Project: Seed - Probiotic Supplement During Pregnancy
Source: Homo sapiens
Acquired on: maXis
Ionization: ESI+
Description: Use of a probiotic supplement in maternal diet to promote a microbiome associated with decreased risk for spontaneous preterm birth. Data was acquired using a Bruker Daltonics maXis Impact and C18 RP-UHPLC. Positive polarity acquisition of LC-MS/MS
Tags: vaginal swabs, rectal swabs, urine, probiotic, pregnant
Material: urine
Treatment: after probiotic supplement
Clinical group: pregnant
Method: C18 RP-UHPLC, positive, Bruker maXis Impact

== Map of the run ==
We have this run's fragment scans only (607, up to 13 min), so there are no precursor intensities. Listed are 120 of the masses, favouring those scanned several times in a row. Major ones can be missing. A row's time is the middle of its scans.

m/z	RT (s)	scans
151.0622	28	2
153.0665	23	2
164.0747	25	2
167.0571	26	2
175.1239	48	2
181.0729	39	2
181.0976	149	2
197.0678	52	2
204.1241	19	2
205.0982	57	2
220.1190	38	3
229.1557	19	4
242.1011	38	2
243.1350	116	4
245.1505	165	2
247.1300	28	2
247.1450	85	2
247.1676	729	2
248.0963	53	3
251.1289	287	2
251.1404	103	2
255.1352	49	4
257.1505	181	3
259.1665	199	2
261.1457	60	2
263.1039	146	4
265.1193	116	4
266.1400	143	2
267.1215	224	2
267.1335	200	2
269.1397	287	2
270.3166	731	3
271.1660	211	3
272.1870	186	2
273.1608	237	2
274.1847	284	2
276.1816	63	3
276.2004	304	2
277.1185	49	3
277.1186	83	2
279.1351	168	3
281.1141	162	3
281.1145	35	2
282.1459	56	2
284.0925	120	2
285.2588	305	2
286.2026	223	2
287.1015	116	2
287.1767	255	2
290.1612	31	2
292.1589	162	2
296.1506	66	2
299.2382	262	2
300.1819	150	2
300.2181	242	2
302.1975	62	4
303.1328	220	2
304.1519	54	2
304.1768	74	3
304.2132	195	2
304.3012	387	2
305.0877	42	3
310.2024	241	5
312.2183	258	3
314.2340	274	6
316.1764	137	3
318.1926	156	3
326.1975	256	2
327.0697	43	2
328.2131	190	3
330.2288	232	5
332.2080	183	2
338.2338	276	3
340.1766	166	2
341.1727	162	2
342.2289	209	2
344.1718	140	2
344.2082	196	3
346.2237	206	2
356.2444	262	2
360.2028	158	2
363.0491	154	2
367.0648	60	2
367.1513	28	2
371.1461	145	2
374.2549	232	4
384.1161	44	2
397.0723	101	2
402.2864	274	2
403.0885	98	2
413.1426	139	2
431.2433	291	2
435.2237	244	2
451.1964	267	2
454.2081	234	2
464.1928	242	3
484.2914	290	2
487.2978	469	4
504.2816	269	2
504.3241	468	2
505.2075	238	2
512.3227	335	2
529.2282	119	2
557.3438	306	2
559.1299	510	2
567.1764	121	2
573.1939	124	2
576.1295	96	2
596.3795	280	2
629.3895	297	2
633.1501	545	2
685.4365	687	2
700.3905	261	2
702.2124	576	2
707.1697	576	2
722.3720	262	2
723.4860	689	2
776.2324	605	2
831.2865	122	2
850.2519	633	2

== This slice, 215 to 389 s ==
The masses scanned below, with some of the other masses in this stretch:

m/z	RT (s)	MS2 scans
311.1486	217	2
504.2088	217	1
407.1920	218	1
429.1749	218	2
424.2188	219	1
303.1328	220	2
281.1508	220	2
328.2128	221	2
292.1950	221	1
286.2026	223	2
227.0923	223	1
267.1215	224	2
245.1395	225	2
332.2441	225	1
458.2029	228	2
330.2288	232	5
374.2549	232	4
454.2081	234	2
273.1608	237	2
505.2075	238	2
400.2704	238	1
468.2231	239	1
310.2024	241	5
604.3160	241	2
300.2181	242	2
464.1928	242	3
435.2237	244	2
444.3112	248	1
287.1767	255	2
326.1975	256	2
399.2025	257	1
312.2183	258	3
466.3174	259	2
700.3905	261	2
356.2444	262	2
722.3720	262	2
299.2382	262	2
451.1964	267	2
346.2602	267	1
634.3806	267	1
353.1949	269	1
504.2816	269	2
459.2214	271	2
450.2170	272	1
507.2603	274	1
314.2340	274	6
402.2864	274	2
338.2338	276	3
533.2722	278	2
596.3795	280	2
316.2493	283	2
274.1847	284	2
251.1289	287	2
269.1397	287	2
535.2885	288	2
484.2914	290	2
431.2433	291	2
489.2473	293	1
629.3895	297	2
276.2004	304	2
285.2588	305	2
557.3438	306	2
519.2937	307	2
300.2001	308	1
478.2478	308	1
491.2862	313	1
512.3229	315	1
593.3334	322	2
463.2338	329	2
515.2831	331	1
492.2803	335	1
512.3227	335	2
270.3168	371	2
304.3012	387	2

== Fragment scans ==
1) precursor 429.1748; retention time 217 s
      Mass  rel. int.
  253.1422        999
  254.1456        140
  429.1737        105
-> The ion is C18H30NaO10+. Confidence 0.98.
Peaks:
- 253.1422 C12H22NaO4+
- 429.1737 precursor

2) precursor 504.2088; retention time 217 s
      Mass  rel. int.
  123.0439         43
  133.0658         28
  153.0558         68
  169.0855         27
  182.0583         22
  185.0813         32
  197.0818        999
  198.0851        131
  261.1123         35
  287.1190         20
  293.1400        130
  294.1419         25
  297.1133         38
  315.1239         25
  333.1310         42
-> C22H34NO12+; most likely C22H30O12 as [M+NH4]+. No structure assigned. Confidence 0.97.
Peaks:
- 123.0439 C7H7O2+
- 153.0558 C8H9O3+
- 197.0818 C10H13O4+
- 293.1400 C16H21O5+

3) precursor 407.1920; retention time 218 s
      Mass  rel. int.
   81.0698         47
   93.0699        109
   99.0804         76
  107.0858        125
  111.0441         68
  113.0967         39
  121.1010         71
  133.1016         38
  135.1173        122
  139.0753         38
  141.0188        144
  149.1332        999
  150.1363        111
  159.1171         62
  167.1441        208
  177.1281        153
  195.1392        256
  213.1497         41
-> C18H31O10+; most likely C18H30O10 as [M+H]+. No structure assigned. Confidence 0.96.
Peaks:
- 81.0698 C6H9+
- 93.0699 C7H9+
- 99.0804 C6H11O+
- 107.0858 C8H11+
- 111.0441 C6H7O2+
- 121.1010 C9H13+
- 135.1173 C10H15+
- 141.0188 C6H5O4+
- 149.1332 C11H17+
- 159.1171 C12H15+
- 167.1441 C11H19O+
- 177.1281 C12H17O+
- 195.1392 C12H19O2+
- 213.1497 C12H21O3+

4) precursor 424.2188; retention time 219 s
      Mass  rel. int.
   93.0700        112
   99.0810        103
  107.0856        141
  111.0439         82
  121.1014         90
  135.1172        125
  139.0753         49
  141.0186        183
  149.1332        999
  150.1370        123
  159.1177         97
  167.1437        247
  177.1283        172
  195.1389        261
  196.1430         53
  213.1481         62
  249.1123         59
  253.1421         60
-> Appears at about the same time as scan 3, and together they fit one molecule, C18H30O10, as [M+H]+ there and [M+NH4]+ here. That would make the ion C18H34NO10+.
Peaks:
- 93.0700 C7H9+
- 99.0810 C6H11O+
- 107.0856 C8H11+
- 111.0439 C6H7O2+
- 121.1014 C9H13+
- 135.1172 C10H15+
- 139.0753 C8H11O2+
- 141.0186 C6H5O4+
- 149.1332 C11H17+
- 159.1177 C12H15+
- 167.1437 C11H19O+
- 177.1283 C12H17O+
- 195.1389 C12H19O2+
- 213.1481 C12H21O3+

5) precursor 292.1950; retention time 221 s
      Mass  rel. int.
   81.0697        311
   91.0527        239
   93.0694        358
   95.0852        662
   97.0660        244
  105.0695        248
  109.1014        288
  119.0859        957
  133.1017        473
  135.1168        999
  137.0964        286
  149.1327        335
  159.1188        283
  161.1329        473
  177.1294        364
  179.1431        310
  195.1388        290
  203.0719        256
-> Ranked ion formulas (unconfirmed): C14H30NO3S+, score 0.64. If right, neutral C14H29NO3S, [M+H]+. Assuming C14H30NO3S+: assigned ions: 195.1388 C12H19O2+, 179.1431 C12H19O+, 161.1329 C12H17+, 149.1327 C11H17+, 137.0964 C9H13O+, 135.1168 C10H15+, 133.1017 C10H13+, 119.0859 C9H11+, 109.1014 C8H13+, 105.0695 C8H9+, 97.0660 C6H9O+, 95.0852 C7H11+, 93.0694 C7H9+, 81.0697 C6H9+.

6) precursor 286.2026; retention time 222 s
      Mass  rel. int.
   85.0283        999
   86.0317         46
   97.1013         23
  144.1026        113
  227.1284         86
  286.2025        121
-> [M+H]+ of CAR 8:1, C15H27NO4 (rule-based lipid annotation). Double-bond position and branching are not determined.
Peaks:
- 85.0283 C4H5O2+
- 144.1026 C7H14NO2+
- 227.1284 C12H19O4+ (loss of C3H9N)
- 286.2025 precursor

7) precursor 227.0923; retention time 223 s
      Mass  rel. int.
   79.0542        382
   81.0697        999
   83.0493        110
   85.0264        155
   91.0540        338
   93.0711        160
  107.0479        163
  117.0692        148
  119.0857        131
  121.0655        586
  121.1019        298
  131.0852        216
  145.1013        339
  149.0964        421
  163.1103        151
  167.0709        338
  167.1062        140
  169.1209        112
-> The ion is C11H15O5+. Confidence 0.91.
Peaks:
- 79.0542 C6H7+
- 81.0697 C6H9+
- 83.0493 C5H7O+
- 91.0540 C7H7+
- 93.0711 C7H9+
- 117.0692 C9H9+
- 119.0857 C9H11+
- 121.0655 C8H9O+
- 121.1019 C9H13+
- 131.0852 C10H11+ (loss of CH4O5)
- 149.0964 C10H13O+ (loss of CH2O4)
- 167.0709 C9H11O3+ (loss of C2H4O2)
Possible structures for C11H14O5 [M+H]+ (probability):
- Papyracillic acid A, C=C1C(C)C(C)(O)OC12OC(=O)C=C2OC, p=7%
- CC(=O)OCC1=C(C)C(=O)OC(C(C)=O)C1, p=3%
- CC(=O)OC1COC2OCC3=CC(O)C1C32, p=3%
- none of these, p=87%

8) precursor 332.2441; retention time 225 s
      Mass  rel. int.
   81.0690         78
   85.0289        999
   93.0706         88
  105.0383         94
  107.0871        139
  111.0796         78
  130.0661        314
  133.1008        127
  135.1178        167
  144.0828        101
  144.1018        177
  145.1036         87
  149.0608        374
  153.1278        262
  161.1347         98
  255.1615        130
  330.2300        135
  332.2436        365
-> [M+H]+ of CAR 10:0;O, C17H33NO5 (rule-based lipid annotation). The places of the oxygens and of any double bond are not determined.
Peaks:
- 85.0289 C4H5O2+
- 93.0706 C7H9+
- 130.0661 C9H8N+
- 133.1008 C10H13+
- 135.1178 C10H15+
- 144.1018 C7H14NO2+
- 149.0608 C9H9O2+
- 153.1278 C10H17O+
- 332.2436 precursor

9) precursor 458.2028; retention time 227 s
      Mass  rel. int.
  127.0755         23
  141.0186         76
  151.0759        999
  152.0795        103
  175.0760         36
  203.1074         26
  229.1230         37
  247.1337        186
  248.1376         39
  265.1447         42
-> C21H32NO10+; most likely C21H28O10 as [M+NH4]+. No structure assigned. Confidence 1.00. Likely class: Organooxygen compounds.
Peaks:
- 141.0186 C6H5O4+
- 151.0759 C9H11O2+
- 247.1337 C15H19O3+
- 265.1447 C15H21O4+
Possible structures for C21H28O10 [M+NH4]+ (probability):
- gamma-CEHC glucuronide, Cc1c(OC2OC(C(=O)O)C(O)C(O)C2O)cc2c(c1C)OC(C)(CCC(=O)O)CC2, p=45%
- none of these, p=55%

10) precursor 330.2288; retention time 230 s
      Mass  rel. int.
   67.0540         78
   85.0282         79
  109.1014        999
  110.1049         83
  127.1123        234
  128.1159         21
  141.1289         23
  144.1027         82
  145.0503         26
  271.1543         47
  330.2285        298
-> The ion is C17H32NO5+. Confidence 1.00.
Peaks:
- 67.0540 C5H7+
- 85.0282 C4H5O2+
- 109.1014 C8H13+
- 127.1123 C8H15O+
- 144.1027 C7H14NO2+
- 271.1543 C14H23O5+ (loss of C3H9N)
- 330.2285 precursor

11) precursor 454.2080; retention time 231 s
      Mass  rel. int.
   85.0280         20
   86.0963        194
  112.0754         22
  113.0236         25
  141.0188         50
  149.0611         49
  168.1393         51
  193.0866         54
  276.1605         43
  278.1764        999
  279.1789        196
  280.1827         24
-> C22H32NO9+; most likely C22H31NO9 as [M+H]+. No structure assigned. Confidence 0.99. Likely class: Organooxygen compounds.
Peaks:
- 86.0963 C5H12N+
- 141.0188 C6H5O4+
- 149.0611 C9H9O2+
- 168.1393 C10H18NO+
- 193.0866 C11H13O3+
- 276.1605 C16H22NO3+
- 278.1764 C16H24NO3+
Possible structures for C22H31NO9 [M+H]+ (probability):
- O=C(O)C1OC(Oc2cc(CCCCC(=O)N3CCCCC3)ccc2O)C(O)C(O)C1O (in silico), p=12%
- O=C(O)C1OC(Oc2ccc(CCCCC(=O)N3CCCCC3)cc2O)C(O)C(O)C1O (in silico), p=10%
- none of these, p=78%

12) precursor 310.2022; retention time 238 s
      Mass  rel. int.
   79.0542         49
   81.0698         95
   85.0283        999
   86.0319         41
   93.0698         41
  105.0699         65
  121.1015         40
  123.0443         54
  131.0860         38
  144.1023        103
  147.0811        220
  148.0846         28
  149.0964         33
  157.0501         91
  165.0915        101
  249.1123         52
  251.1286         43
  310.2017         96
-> Level 3: CAR 10:3 | C17H27NO4 | [M+H]+. The chain is known only by its carbons and double bonds.
Peaks:
- 79.0542 C6H7+
- 81.0698 C6H9+
- 85.0283 C4H5O2+
- 93.0698 C7H9+
- 105.0699 C8H9+
- 121.1015 C9H13+
- 123.0443 C7H7O2+
- 144.1023 C7H14NO2+
- 147.0811 C10H11O+
- 157.0501 C7H9O4+
- 165.0915 C10H13O2+
- 251.1286 C14H19O4+ (loss of C3H9N)
- 310.2017 precursor

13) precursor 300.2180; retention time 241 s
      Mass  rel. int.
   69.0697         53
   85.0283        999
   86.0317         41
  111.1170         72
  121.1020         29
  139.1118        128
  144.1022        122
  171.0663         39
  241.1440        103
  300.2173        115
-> acylcarnitine; CAR 9:1; C16H29NO4; [M+H]+. The chain is known only by its carbons and double bonds.
Peaks:
- 69.0697 C5H9+
- 85.0283 C4H5O2+
- 111.1170 C8H15+
- 139.1118 C9H15O+
- 144.1022 C7H14NO2+
- 241.1440 C13H21O4+ (loss of C3H9N)
- 300.2173 precursor

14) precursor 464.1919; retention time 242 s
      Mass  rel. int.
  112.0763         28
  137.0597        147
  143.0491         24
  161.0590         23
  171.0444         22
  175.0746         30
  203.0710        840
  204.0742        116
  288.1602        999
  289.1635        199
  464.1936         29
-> C23H30NO9+; most likely C23H29NO9 as [M+H]+. No structure assigned. Confidence 0.97. Likely class: Organooxygen compounds.
Peaks:
- 137.0597 C8H9O2+
- 203.0710 C12H11O3+
- 288.1602 C17H22NO3+
- 464.1936 precursor
Possible structures for C23H29NO9 [M+H]+ (probability):
- COc1cc(C=CC=CC(=O)N2CCCCC2)ccc1OC1OC(C(=O)O)C(O)C(O)C1O (in silico), p=21%
- COc1ccc(C=CC=CC(=O)N2CCCCC2)cc1OC1OC(C(=O)O)C(O)C(O)C1O (in silico), p=3%
- none of these, p=76%

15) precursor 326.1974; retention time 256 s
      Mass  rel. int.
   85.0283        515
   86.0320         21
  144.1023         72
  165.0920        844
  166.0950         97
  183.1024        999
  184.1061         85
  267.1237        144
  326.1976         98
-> acylcarnitine; CAR 10:3;O; C17H27NO5; [M+H]+.
Peaks:
- 85.0283 C4H5O2+
- 144.1023 C7H14NO2+
- 165.0920 C10H13O2+
- 183.1024 C10H15O3+
- 267.1237 C14H19O5+ (loss of C3H9N)
- 326.1976 precursor

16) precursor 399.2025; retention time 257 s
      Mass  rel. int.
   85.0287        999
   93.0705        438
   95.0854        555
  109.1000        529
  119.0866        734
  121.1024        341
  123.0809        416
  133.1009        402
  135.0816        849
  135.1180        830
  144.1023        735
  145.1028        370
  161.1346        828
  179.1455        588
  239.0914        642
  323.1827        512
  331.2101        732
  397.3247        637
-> Ion formula probably C20H31O8+.

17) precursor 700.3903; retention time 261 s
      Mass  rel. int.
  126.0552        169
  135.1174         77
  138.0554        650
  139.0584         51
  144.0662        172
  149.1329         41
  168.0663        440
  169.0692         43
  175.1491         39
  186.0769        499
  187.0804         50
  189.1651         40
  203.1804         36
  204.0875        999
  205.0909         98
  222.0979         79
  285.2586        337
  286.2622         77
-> The ion is C35H58NO13+. Confidence 0.92. Likely class: Steroids and steroid derivatives.
Peaks:
- 126.0552 C6H8NO2+
- 135.1174 C10H15+
- 138.0554 C7H8NO2+
- 144.0662 C6H10NO3+
- 149.1329 C11H17+
- 168.0663 C8H10NO3+
- 186.0769 C8H12NO4+
- 189.1651 C14H21+
- 204.0875 C8H14NO5+
- 222.0979 C8H16NO6+
- 285.2586 C21H33+

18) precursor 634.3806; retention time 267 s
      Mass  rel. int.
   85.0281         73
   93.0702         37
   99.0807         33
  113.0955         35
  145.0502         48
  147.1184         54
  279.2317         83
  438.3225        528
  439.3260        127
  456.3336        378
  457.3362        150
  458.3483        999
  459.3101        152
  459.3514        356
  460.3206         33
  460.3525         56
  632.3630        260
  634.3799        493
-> Losses from the precursor: C6H8O6 to 458.3483. Small ions: 85.0281 C4H5O2+.

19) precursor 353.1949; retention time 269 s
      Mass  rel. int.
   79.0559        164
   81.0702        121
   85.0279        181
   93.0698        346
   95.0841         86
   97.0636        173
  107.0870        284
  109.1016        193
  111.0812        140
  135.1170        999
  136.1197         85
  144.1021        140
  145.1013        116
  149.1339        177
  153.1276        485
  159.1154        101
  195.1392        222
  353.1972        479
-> Ion formula probably C17H30NaO6+. A better scan would help confirm this. Confidence 0.75.
Peaks:
- 81.0702 C6H9+
- 85.0279 C4H5O2+
- 93.0698 C7H9+
- 97.0636 C4H10NaO+
- 109.1016 C8H13+
- 111.0812 C7H11O+
- 135.1170 C10H15+
- 145.1013 C11H13+
- 153.1276 C10H17O+
- 195.1392 C12H19O2+
- 353.1972 precursor

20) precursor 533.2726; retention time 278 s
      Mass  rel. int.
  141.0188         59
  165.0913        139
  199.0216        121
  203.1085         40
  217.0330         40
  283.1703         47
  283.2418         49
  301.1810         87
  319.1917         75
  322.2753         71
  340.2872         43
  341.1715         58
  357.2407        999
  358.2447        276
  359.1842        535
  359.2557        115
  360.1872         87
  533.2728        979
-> C27H42NaO9+; most likely C27H42O9 as [M+Na]+. No structure assigned. Confidence 0.95. Likely class: Steroids and steroid derivatives.
Peaks:
- 141.0188 C6H5O4+
- 165.0913 C10H13O2+
- 199.0216 C6H8NaO6+
- 217.0330 C6H10NaO7+
- 283.1703 C19H23O2+
- 283.2418 C21H31+
- 301.1810 C19H25O3+
- 319.1917 C19H27O4+
- 357.2407 C21H34NaO3+
- 359.1842 C19H28NaO5+
- 359.2557 C21H36NaO3+
- 533.2728 precursor
Possible structures for C27H42O9 [M+Na]+ (probability):
- 17alpha-hydroxypregnanolone glucuronide, CC(=O)C1(O)CCC2C3CCC4CC(OC5OC(C(=O)O)C(O)C(O)C5O)CCC4(C)C3CCC21C, p=18%
- CC12CCC(O)CC1CCC1C2CCC2(C)C(C(=O)COC3OC(C(=O)O)C(O)C(O)C3O)CCC12, p=6%
- CC12CCC(OC3OC(C(=O)O)C(O)C(O)C3O)CC1CCC1C2CCC2(C)C(C(=O)CO)CCC12, p=4%
- none of these, p=72%

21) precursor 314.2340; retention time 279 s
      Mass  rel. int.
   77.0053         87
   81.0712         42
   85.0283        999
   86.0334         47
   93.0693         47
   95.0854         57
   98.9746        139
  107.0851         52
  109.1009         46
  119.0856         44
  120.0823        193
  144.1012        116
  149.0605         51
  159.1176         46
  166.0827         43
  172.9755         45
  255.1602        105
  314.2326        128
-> acylcarnitine; CAR 10:1; C17H31NO4; [M+H]+.
Peaks:
- 85.0283 C4H5O2+
- 93.0693 C7H9+
- 95.0854 C7H11+
- 107.0851 C8H11+
- 109.1009 C8H13+
- 119.0856 C9H11+
- 149.0605 C9H9O2+
- 159.1176 C12H15+
- 255.1602 C14H23O4+ (loss of C3H9N)
- 314.2326 precursor

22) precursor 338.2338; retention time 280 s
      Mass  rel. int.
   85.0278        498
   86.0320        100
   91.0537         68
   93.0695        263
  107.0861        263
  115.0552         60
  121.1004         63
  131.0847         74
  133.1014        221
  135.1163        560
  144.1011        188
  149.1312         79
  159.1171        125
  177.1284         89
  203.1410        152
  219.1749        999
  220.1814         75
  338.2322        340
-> The ion is C19H32NO4+. Confidence 0.97.
Peaks:
- 85.0278 C4H5O2+
- 91.0537 C7H7+
- 93.0695 C7H9+
- 107.0861 C8H11+
- 115.0552 C9H7+
- 133.1014 C10H13+
- 135.1163 C10H15+
- 159.1171 C12H15+
- 177.1284 C12H17O+
- 219.1749 C15H23O+
- 338.2322 precursor

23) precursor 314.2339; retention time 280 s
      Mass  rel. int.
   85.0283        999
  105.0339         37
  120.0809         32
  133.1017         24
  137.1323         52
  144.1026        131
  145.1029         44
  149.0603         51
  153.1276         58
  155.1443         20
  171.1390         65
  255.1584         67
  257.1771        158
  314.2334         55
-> acylcarnitine; CAR 10:1; C17H31NO4; [M+H]+.
Peaks:
- 85.0283 C4H5O2+
- 137.1323 C10H17+
- 144.1026 C7H14NO2+
- 149.0603 C9H9O2+
- 153.1276 C10H17O+
- 171.1390 C10H19O2+
- 314.2334 precursor

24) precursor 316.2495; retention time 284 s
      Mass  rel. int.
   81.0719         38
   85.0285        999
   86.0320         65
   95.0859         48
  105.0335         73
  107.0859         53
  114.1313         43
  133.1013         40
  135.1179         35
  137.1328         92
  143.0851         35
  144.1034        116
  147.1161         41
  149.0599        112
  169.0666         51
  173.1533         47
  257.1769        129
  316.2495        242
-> acylcarnitine; CAR 10:0; C17H33NO4; [M+H]+. Branching and the place of the chain on the backbone are not determined.
Peaks:
- 85.0285 C4H5O2+
- 95.0859 C7H11+
- 105.0335 C7H5O+
- 107.0859 C8H11+
- 133.1013 C10H13+
- 137.1328 C10H17+
- 149.0599 C9H9O2+
- 173.1533 C10H21O2+
- 316.2495 precursor

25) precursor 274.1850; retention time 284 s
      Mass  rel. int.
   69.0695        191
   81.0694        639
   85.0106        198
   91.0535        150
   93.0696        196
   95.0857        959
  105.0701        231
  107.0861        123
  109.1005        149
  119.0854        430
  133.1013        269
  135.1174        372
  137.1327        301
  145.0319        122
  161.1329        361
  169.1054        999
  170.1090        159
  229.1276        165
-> Ion formula probably C14H28NO2S+. Confidence 0.76.
Peaks:
- 69.0695 C5H9+
- 81.0694 C6H9+
- 85.0106 C4H5S+
- 91.0535 C7H7+
- 93.0696 C7H9+
- 95.0857 C7H11+
- 105.0701 C8H9+
- 107.0861 C8H11+
- 109.1005 C8H13+
- 119.0854 C9H11+
- 133.1013 C10H13+
- 135.1174 C10H15+
- 137.1327 C10H17+
- 145.0319 C6H9O2S+
- 161.1329 C12H17+
- 169.1054 C10H17S+

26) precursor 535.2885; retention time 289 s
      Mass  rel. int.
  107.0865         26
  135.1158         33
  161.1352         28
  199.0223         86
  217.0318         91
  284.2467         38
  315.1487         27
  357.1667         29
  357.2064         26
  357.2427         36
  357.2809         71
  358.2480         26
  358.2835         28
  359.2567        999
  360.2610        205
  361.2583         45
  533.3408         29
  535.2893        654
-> C27H44NaO9+; most likely C27H44O9 as [M+Na]+. No structure assigned. Confidence 0.94.
Peaks:
- 199.0223 C6H8NaO6+
- 217.0318 C6H10NaO7+
- 357.2809 C24H37O2+
- 359.2567 C21H36NaO3+
- 535.2893 precursor
Possible structures for C27H44O9 [M+Na]+ (probability):
- Pregnanetriol 3a-O-b-glucuronide, CC(O)C1(O)CCC2C3CCC4CC(OC5OC(C(=O)O)C(O)C(O)C5O)CCC4(C)C3CCC21C, p=9%
- CC(O)C1CCC2C3CC(O)C4CC(OC5OC(C(=O)O)C(O)C(O)C5O)CCC4(C)C3CCC12C, p=4%
- none of these, p=87%

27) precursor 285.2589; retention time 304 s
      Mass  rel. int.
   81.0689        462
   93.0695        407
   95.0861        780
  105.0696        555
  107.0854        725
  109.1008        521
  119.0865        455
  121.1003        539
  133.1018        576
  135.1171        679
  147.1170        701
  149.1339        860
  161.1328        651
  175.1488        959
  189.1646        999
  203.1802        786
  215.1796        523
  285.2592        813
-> The ion is C21H33+. Possibly formed in the source. Confidence 1.00.
Peaks:
- 93.0695 C7H9+
- 95.0861 C7H11+
- 105.0696 C8H9+
- 107.0854 C8H11+
- 109.1008 C8H13+
- 119.0865 C9H11+
- 133.1018 C10H13+
- 135.1171 C10H15+
- 147.1170 C11H15+
- 161.1328 C12H17+
- 175.1488 C13H19+
- 189.1646 C14H21+ (loss of C7H12)
- 203.1802 C15H23+ (loss of C6H10)
- 215.1796 C16H23+ (loss of C5H10)
- 285.2592 precursor

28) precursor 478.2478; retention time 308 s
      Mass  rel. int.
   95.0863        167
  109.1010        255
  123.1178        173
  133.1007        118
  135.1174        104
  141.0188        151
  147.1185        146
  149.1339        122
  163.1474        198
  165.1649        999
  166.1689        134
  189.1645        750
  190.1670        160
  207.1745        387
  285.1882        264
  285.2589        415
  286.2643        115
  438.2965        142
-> Small ions: 165.1649 C12H21+, 141.0188 C6H5O4+, 135.1174 C10H15+, 123.1178 C9H15+, 109.1010 C8H13+, 95.0863 C7H11+.

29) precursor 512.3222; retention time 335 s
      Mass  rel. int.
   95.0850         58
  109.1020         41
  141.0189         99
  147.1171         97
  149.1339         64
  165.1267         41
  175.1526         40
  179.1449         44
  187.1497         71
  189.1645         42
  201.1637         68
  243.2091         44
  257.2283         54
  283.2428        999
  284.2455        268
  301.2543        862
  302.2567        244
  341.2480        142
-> C27H46NO8+; most likely C27H42O8 as [M+NH4]+. No structure assigned. Confidence 0.96. Likely class: Steroids and steroid derivatives.
Peaks:
- 95.0850 C7H11+
- 109.1020 C8H13+
- 141.0189 C6H5O4+
- 147.1171 C11H15+
- 189.1645 C14H21+
- 201.1637 C15H21+
- 283.2428 C21H31+
- 301.2543 C21H33O+
Possible structures for C27H42O8 [M+NH4]+ (probability):
- CC(=O)C1CCC2C3CCC4CC(OC5OC(C(=O)O)C(O)C(O)C5O)CCC4(C)C3CCC12C (in silico), p=19%
- none of these, p=81%

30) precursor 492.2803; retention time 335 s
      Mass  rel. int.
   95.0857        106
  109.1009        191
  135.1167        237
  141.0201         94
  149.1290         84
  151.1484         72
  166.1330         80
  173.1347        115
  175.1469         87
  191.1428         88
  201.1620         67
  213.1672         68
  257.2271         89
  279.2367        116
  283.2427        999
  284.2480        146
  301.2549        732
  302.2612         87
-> Ion formula probably C27H42NO5S+. Confidence 0.55.
Peaks:
- 95.0857 C7H11+
- 109.1009 C8H13+
- 135.1167 C10H15+
- 151.1484 C11H19+
- 191.1428 C13H19O+
- 213.1672 C13H25S+
- 257.2271 C19H29+
- 283.2427 C21H31+

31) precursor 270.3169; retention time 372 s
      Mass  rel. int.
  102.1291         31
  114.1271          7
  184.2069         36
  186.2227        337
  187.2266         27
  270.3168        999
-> The ion is C18H40N+. Confidence 1.00. Likely class: Organonitrogen compounds.
Peaks:
- 184.2069 C12H26N+ (loss of C6H14)
- 186.2227 C12H28N+ (loss of C6H12)
- 270.3168 precursor

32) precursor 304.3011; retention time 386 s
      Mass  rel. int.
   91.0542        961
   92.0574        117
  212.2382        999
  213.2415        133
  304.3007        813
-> [M]+ of C21H38N: Benzododecinium, CCCCCCCCCCCC[N+](C)(C)Cc1ccccc1, or an isomer much like it. Confidence 0.93. Likely class: Benzene and substituted derivatives.
Peaks:
- 91.0542 C7H7+
- 212.2382 C14H30N+ (loss of C7H8)
- 304.3007 precursor

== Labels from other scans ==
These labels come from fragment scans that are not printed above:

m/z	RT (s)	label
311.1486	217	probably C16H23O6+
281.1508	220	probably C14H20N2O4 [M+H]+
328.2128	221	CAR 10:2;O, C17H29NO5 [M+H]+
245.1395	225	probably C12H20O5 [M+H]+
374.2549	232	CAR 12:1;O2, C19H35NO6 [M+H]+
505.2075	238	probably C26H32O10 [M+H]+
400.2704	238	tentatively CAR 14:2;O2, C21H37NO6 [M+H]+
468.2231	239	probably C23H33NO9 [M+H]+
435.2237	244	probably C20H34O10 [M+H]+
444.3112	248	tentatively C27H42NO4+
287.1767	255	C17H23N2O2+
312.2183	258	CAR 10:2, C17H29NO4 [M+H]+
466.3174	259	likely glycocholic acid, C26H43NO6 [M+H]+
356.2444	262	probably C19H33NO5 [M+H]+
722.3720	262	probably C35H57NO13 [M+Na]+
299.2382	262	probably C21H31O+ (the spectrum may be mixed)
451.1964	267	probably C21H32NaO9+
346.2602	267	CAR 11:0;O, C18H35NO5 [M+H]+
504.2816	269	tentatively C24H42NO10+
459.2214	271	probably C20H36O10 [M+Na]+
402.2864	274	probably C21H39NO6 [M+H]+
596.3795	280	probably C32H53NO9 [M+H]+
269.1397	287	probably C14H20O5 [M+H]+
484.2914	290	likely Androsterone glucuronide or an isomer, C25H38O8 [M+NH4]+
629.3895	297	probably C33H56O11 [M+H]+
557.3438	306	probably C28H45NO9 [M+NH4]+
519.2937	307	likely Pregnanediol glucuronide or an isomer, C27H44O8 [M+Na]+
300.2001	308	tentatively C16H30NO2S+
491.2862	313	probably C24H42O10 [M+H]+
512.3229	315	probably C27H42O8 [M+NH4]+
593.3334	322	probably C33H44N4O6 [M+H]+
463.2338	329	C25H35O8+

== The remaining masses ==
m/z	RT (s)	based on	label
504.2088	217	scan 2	probably C22H30O12 [M+NH4]+
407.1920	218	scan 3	probably C18H30O10 [M+H]+
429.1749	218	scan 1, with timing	probably [M+Na]+ of the molecule that gives 407.1920 (C18H30O10)
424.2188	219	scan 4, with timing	probably [M+NH4]+ of the molecule that gives 407.1920 (C18H30O10)
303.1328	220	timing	probably [M+Na]+ of the molecule that gives 281.1508 (C14H20N2O4)
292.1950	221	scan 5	unlabelled
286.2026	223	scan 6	CAR 8:1, C15H27NO4 [M+H]+
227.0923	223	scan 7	C11H15O5+
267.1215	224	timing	probably [M+Na]+ of the molecule that gives 245.1395 (C12H20O5)
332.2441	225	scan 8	CAR 10:0;O, C17H33NO5 [M+H]+
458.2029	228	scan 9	probably C21H28O10 [M+NH4]+
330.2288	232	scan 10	C17H32NO5+
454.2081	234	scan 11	probably C22H31NO9 [M+H]+
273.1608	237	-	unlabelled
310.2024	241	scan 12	CAR 10:3, C17H27NO4 [M+H]+
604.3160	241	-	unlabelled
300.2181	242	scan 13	CAR 9:1, C16H29NO4 [M+H]+
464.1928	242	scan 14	probably C23H29NO9 [M+H]+
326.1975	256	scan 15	CAR 10:3;O, C17H27NO5 [M+H]+
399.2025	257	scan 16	tentatively C20H31O8+
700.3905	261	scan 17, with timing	probably [M+H]+ of the molecule that gives 722.3720 (C35H57NO13)
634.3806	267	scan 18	unlabelled
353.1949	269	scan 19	tentatively C17H30NaO6+
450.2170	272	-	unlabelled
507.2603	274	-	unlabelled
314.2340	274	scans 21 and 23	CAR 10:1, C17H31NO4 [M+H]+
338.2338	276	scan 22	C19H32NO4+
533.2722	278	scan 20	probably C27H42O9 [M+Na]+
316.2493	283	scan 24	CAR 10:0, C17H33NO4 [M+H]+
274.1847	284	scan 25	tentatively C14H28NO2S+
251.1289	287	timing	probably [M+H-H2O]+ of the molecule that gives 269.1397 (C14H20O5)
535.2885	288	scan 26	probably C27H44O9 [M+Na]+
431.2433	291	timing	probably [M+H-2H2O]+ of the molecule that gives 484.2914 (likely Androsterone glucuronide or an isomer)
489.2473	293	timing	probably [M+Na]+ of the molecule that gives 484.2914 (likely Androsterone glucuronide or an isomer)
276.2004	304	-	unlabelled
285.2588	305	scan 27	C21H33+
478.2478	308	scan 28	unlabelled
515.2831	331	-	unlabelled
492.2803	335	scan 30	tentatively C27H42NO5S+
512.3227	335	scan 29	probably C27H42O8 [M+NH4]+
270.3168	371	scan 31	C18H40N+
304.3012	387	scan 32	Benzododecinium or an isomer, C21H38N [M]+, usually a lab contaminant

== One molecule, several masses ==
- At 218 s, 3 masses probably come from one molecule, C18H30O10: 407.1920 [M+H]+, 429.1749 [M+Na]+ and 424.2188 [M+NH4]+.
- At 220 s, 2 masses probably come from one molecule, C14H20N2O4: 281.1508 [M+H]+ and 303.1328 [M+Na]+.
- At 225 s, 2 masses probably come from one molecule, C12H20O5: 245.1395 [M+H]+ and 267.1215 [M+Na]+.
- At 262 s, 2 masses probably come from one molecule, C35H57NO13: 722.3720 [M+Na]+ and 700.3905 [M+H]+.
- At 287 s, 2 masses probably come from one molecule, C14H20O5: 269.1397 [M+H]+ and 251.1289 [M+H-H2O]+.
- At 290 s, 3 masses probably come from one molecule, likely Androsterone glucuronide or an isomer (C25H38O8): 484.2914 [M+NH4]+, 489.2473 [M+Na]+ and 431.2433 [M+H-2H2O]+.